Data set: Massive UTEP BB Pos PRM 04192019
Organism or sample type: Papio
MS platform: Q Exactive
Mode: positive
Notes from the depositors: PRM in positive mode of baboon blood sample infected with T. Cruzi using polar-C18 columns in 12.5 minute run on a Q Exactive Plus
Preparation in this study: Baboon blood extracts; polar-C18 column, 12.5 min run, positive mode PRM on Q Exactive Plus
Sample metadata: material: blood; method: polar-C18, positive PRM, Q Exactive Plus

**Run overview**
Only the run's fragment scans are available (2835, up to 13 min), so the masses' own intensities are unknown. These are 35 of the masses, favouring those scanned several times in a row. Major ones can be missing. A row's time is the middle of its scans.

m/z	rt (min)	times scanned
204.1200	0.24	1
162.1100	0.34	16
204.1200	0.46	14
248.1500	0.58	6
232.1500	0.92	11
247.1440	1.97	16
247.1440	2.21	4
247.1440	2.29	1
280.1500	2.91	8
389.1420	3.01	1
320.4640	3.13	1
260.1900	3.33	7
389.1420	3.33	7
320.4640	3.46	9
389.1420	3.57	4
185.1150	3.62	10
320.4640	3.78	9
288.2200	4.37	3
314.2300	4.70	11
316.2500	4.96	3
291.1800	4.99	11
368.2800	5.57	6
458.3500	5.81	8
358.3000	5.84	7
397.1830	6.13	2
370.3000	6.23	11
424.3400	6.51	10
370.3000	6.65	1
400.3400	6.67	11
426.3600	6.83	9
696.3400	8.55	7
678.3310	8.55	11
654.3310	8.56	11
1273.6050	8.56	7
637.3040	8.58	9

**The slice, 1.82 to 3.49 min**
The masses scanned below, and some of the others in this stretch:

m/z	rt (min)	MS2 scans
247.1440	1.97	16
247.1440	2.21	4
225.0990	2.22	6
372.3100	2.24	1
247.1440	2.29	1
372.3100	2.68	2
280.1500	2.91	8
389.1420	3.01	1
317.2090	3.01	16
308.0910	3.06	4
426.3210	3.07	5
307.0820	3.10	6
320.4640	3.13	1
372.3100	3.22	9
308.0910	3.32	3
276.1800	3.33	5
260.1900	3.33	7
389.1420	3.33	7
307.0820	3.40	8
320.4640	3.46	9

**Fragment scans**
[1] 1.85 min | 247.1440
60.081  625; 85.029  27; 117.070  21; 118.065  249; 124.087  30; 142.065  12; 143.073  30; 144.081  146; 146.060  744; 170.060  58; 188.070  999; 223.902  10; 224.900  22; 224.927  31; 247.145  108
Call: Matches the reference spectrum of Hypaphorine. Formula C14H18N2O2, ion [M+H]+, structure C[N+](C)(C)C(Cc1c[nH]c2ccccc12)C(=O)[O-]. Class: Carboxylic acids and derivatives.
Peak assignments: 60.081 C3H10N+ protonated trimethylamine; 117.070 C9H9+; 118.065 C8H8N+ (*c1c[nH]c2ccccc12); 142.065 C10H8N+; 144.081 C10H10N+; 146.060 C9H8NO+; 170.060 C11H8NO+; 188.070 C11H10NO2+; 247.145 C14H19N2O2+ precursor

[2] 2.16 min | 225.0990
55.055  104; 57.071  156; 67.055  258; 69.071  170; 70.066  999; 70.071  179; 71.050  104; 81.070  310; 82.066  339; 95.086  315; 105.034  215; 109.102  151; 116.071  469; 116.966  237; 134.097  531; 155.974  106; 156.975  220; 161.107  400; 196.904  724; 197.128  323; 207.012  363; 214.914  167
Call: Fragments with one fitting formula: 134.097 C9H12N+, 116.071 C5H10NO2+, 109.102 C8H13+, 95.086 C7H11+, 82.066 C5H8N+, 81.070 C6H9+, 70.066 C4H8N+, 69.071 C5H9+, 67.055 C5H7+, 57.071 C4H9+, 55.055 C4H7+.

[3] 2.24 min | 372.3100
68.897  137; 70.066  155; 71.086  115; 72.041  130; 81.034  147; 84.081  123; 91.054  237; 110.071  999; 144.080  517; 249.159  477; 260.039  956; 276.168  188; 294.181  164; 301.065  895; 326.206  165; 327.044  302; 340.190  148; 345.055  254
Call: Ion formula probably C21H42NO4+. The call may need more than this one scan.

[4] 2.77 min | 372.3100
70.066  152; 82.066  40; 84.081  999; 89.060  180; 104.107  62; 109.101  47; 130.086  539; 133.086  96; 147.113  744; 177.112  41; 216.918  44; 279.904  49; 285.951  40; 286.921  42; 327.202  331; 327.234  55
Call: Composition C21H42NO4+; not identified further.
Peak assignments: 70.066 C4H8N+; 84.081 C5H10N+; 104.107 C5H14NO+; 109.101 C8H13+; 130.086 C6H12NO2+

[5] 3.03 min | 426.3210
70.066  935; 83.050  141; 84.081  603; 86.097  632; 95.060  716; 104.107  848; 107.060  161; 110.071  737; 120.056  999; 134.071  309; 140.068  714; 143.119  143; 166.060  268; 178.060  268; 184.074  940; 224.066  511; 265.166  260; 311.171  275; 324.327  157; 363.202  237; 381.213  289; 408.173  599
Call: Fragments with one fitting formula: 104.107 C5H14NO+, 95.060 C5H7N2+, 86.097 C5H12N+, 84.081 C5H10N+, 70.066 C4H8N+.

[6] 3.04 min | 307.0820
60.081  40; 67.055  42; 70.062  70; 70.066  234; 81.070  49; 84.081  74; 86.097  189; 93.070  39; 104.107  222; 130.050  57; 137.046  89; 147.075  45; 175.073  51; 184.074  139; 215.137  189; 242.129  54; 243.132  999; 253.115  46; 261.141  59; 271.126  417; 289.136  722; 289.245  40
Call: Fragments with one fitting formula: 104.107 C5H14NO+, 86.097 C5H12N+, 84.081 C5H10N+, 70.066 C4H8N+.

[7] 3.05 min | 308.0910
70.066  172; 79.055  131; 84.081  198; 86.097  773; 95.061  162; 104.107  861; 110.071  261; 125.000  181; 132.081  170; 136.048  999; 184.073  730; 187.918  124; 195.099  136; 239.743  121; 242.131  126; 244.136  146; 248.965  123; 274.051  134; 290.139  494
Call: Fragments with one fitting formula: 132.081 C9H10N+, 104.107 C5H14NO+, 95.061 C5H7N2+, 86.097 C5H12N+, 84.081 C5H10N+, 79.055 C6H7+, 70.066 C4H8N+. Candidate ion formulas, none certain: C10H18N3O6S+, score 0.13.

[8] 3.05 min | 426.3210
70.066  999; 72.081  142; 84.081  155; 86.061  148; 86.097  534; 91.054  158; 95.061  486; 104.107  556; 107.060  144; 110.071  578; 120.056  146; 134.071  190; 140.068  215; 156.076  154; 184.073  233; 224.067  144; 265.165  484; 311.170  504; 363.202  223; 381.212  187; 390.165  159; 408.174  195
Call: Fragments with one fitting formula: 104.107 C5H14NO+, 95.061 C5H7N2+, 91.054 C7H7+, 86.097 C5H12N+, 86.061 C4H8NO+, 84.081 C5H10N+, 72.081 C4H10N+, 70.066 C4H8N+.

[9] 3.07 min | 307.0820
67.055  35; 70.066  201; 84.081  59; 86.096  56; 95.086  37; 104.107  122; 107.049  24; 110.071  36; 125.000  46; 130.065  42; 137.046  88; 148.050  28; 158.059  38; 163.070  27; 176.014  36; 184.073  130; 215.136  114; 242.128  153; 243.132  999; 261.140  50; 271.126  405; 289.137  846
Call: Fragments with one fitting formula: 104.107 C5H14NO+, 86.096 C5H12N+, 84.081 C5H10N+, 70.066 C4H8N+.

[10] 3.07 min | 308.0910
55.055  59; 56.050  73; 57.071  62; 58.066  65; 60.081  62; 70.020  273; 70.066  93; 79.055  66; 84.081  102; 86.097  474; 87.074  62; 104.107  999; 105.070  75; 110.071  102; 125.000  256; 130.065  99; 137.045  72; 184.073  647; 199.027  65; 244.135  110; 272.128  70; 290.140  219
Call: Fragments with one fitting formula: 130.065 C9H8N+, 105.070 C8H9+, 104.107 C5H14NO+, 86.097 C5H12N+, 84.081 C5H10N+, 79.055 C6H7+, 70.066 C4H8N+, 60.081 C3H10N+, 58.066 C3H8N+, 57.071 C4H9+, 56.050 C3H6N+, 55.055 C4H7+.

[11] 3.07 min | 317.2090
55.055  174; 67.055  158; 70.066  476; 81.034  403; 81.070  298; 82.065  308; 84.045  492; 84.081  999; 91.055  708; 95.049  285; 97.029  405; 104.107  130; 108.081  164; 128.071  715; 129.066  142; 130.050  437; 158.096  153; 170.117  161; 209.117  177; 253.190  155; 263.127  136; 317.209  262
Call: Ion formula probably C15H29N2O5+.
Peak assignments: 55.055 C4H7+; 67.055 C5H7+; 70.066 C4H8N+; 81.034 C5H5O+; 81.070 C6H9+; 82.065 C5H8N+; 84.045 C4H6NO+; 84.081 C5H10N+; 91.055 C7H7+; 95.049 C6H7O+; 97.029 C5H5O2+; 104.107 C5H14NO+; 108.081 C7H10N+; 128.071 C6H10NO2+; 129.066 C5H9N2O2+; 130.050 C5H8NO3+; 158.096 C11H12N+; 170.117 C9H16NO2+; 209.117 C12H17O3+; 253.190 C14H25N2O2+; 317.209 C15H29N2O5+ precursor

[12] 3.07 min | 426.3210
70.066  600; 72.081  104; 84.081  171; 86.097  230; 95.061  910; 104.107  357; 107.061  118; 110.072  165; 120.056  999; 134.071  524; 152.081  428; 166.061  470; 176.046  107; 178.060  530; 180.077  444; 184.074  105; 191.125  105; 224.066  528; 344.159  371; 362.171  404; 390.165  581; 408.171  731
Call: Fragments with one fitting formula: 104.107 C5H14NO+, 95.061 C5H7N2+, 86.097 C5H12N+, 84.081 C5H10N+, 72.081 C4H10N+, 70.066 C4H8N+.

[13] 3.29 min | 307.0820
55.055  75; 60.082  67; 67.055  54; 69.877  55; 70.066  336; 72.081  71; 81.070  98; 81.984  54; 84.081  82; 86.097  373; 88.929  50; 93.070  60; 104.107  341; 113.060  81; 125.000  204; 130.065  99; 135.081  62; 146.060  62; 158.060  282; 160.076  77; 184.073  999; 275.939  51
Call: Fragments with one fitting formula: 104.107 C5H14NO+, 93.070 C7H9+, 86.097 C5H12N+, 84.081 C5H10N+, 81.070 C6H9+, 72.081 C4H10N+, 70.066 C4H8N+, 67.055 C5H7+, 60.082 C3H10N+, 55.055 C4H7+.

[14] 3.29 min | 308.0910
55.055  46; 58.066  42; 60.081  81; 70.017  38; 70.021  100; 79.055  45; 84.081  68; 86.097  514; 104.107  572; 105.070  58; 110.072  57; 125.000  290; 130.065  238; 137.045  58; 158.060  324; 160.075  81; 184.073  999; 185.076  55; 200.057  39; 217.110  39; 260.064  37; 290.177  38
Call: Fragments with one fitting formula: 104.107 C5H14NO+, 86.097 C5H12N+, 84.081 C5H10N+, 60.081 C3H10N+. Candidate ion formulas, none certain: C10H18N3O6S+, score 0.24.

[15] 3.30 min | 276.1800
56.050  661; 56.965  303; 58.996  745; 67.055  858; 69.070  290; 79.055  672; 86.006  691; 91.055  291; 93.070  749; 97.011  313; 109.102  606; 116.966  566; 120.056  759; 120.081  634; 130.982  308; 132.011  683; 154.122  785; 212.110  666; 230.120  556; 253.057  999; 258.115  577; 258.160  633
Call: Composition C13H26NO5+; not identified further. A better scan would help confirm this.

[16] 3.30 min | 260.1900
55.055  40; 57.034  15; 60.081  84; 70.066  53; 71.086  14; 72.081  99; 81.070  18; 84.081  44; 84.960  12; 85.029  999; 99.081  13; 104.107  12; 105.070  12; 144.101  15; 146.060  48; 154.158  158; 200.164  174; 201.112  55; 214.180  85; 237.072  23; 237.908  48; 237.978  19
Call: Fragments with one fitting formula: 154.158 C10H20N+, 72.081 C4H10N+, 70.066 C4H8N+, 60.081 C3H10N+.

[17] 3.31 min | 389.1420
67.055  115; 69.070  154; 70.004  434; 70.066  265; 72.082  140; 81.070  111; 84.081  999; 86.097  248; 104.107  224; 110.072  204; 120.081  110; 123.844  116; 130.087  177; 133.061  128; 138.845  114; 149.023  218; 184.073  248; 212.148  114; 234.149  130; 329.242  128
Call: Fragments with one fitting formula: 104.107 C5H14NO+, 86.097 C5H12N+, 84.081 C5H10N+, 81.070 C6H9+, 72.082 C4H10N+, 70.066 C4H8N+, 69.070 C5H9+, 67.055 C5H7+.

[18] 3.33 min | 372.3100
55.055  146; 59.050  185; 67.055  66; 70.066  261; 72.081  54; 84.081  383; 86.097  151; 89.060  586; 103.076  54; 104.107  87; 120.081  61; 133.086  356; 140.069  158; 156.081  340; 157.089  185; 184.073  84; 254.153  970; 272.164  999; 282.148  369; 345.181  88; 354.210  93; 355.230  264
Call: Ion formula probably C21H42NO4+. The call may need more than this one scan. Some main peaks are unassigned, so the spectrum may be mixed.

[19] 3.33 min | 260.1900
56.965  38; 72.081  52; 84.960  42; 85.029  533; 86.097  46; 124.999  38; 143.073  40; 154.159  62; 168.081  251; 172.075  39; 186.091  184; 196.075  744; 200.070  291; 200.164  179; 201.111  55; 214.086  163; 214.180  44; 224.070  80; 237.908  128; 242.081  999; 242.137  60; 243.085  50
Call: Fragments with one fitting formula: 154.159 C10H20N+, 72.081 C4H10N+.

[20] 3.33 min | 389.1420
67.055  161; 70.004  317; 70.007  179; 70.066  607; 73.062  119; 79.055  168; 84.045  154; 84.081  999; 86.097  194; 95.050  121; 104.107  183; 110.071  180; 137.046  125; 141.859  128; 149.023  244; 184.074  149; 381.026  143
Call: Fragments with one fitting formula: 104.107 C5H14NO+, 86.097 C5H12N+, 84.081 C5H10N+, 84.045 C4H6NO+, 79.055 C6H7+, 70.066 C4H8N+, 67.055 C5H7+.

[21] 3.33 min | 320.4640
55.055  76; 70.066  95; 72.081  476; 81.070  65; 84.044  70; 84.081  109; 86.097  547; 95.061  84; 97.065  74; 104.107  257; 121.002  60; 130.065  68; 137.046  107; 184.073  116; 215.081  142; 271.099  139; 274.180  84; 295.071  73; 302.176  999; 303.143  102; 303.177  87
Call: Fragments with one fitting formula: 104.107 C5H14NO+, 95.061 C5H7N2+, 86.097 C5H12N+, 84.081 C5H10N+, 84.044 C4H6NO+, 81.070 C6H9+, 72.081 C4H10N+, 70.066 C4H8N+, 55.055 C4H7+.

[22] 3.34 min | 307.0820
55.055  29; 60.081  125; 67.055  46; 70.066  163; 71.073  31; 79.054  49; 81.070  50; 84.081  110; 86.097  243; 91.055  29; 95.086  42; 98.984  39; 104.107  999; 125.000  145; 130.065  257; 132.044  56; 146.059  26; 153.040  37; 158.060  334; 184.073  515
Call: Fragments with one fitting formula: 104.107 C5H14NO+, 86.097 C5H12N+, 84.081 C5H10N+, 81.070 C6H9+, 70.066 C4H8N+, 60.081 C3H10N+.

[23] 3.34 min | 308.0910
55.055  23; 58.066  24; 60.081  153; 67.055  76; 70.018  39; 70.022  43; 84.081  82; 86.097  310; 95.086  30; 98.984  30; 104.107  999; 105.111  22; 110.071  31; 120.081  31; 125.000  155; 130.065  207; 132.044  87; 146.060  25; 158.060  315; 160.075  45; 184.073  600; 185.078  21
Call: Fragments with one fitting formula: 104.107 C5H14NO+, 86.097 C5H12N+, 84.081 C5H10N+, 67.055 C5H7+, 60.081 C3H10N+. Candidate ion formulas, none certain: C10H18N3O6S+, score 0.21.

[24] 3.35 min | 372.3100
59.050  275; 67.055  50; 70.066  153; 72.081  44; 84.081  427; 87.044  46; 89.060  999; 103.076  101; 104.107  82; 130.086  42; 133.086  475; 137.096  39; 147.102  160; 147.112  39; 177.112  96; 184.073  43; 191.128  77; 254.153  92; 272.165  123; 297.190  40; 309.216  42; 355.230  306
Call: Ion formula probably C21H42NO4+.
Peak assignments: 59.050 C3H7O+; 67.055 C5H7+; 70.066 C4H8N+; 72.081 C4H10N+; 84.081 C5H10N+; 87.044 C4H7O2+; 103.076 C5H11O2+; 104.107 C5H14NO+; 130.086 C6H12NO2+; 147.102 C7H15O3+; 191.128 C9H19O4+

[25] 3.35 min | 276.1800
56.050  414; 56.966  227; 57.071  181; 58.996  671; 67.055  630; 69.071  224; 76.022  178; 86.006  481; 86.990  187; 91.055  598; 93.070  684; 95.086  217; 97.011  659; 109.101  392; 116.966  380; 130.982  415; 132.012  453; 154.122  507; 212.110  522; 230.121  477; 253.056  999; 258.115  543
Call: Composition C13H26NO5+; not identified further. A better scan would help confirm this.

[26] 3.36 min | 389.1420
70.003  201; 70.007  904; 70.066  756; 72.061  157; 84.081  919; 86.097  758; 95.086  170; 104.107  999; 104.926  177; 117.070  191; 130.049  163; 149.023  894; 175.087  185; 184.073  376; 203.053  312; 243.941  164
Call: Fragments with one fitting formula: 104.107 C5H14NO+, 95.086 C7H11+, 86.097 C5H12N+, 84.081 C5H10N+, 70.066 C4H8N+.

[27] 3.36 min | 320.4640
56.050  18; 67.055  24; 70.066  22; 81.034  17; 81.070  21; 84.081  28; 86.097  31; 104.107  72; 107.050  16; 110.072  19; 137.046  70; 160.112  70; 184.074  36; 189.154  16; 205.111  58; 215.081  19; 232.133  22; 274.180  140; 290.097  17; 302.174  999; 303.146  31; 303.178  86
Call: Fragments with one fitting formula: 104.107 C5H14NO+.

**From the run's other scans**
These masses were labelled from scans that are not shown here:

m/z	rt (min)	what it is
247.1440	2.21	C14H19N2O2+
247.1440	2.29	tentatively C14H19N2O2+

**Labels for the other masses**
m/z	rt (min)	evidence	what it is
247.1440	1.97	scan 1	putatively Hypaphorine, C14H18N2O2 [M+H]+
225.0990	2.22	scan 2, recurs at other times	unknown (perhaps background, or a peak's tail)
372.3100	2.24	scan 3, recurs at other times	tentatively C21H42NO4+ (perhaps background, or a peak's tail)
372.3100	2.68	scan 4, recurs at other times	C21H42NO4+ (perhaps background, or a peak's tail)
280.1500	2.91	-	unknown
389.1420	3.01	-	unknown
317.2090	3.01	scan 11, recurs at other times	tentatively C15H29N2O5+ (perhaps background, or a peak's tail)
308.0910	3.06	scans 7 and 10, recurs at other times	unknown (perhaps background, or a peak's tail)
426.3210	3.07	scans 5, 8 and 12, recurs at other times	unknown (perhaps background, or a peak's tail)
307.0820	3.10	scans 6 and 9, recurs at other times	unknown (perhaps background, or a peak's tail)
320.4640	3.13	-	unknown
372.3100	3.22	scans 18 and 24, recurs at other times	tentatively C21H42NO4+ (the spectrum may be mixed) (perhaps background, or a peak's tail)
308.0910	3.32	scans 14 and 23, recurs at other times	unknown (perhaps background, or a peak's tail)
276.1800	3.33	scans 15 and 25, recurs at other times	probably C13H26NO5+ (perhaps background, or a peak's tail)
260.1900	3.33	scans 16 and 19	unknown
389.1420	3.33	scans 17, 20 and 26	unknown
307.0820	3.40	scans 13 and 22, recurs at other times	unknown (perhaps background, or a peak's tail)
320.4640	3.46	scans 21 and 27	unknown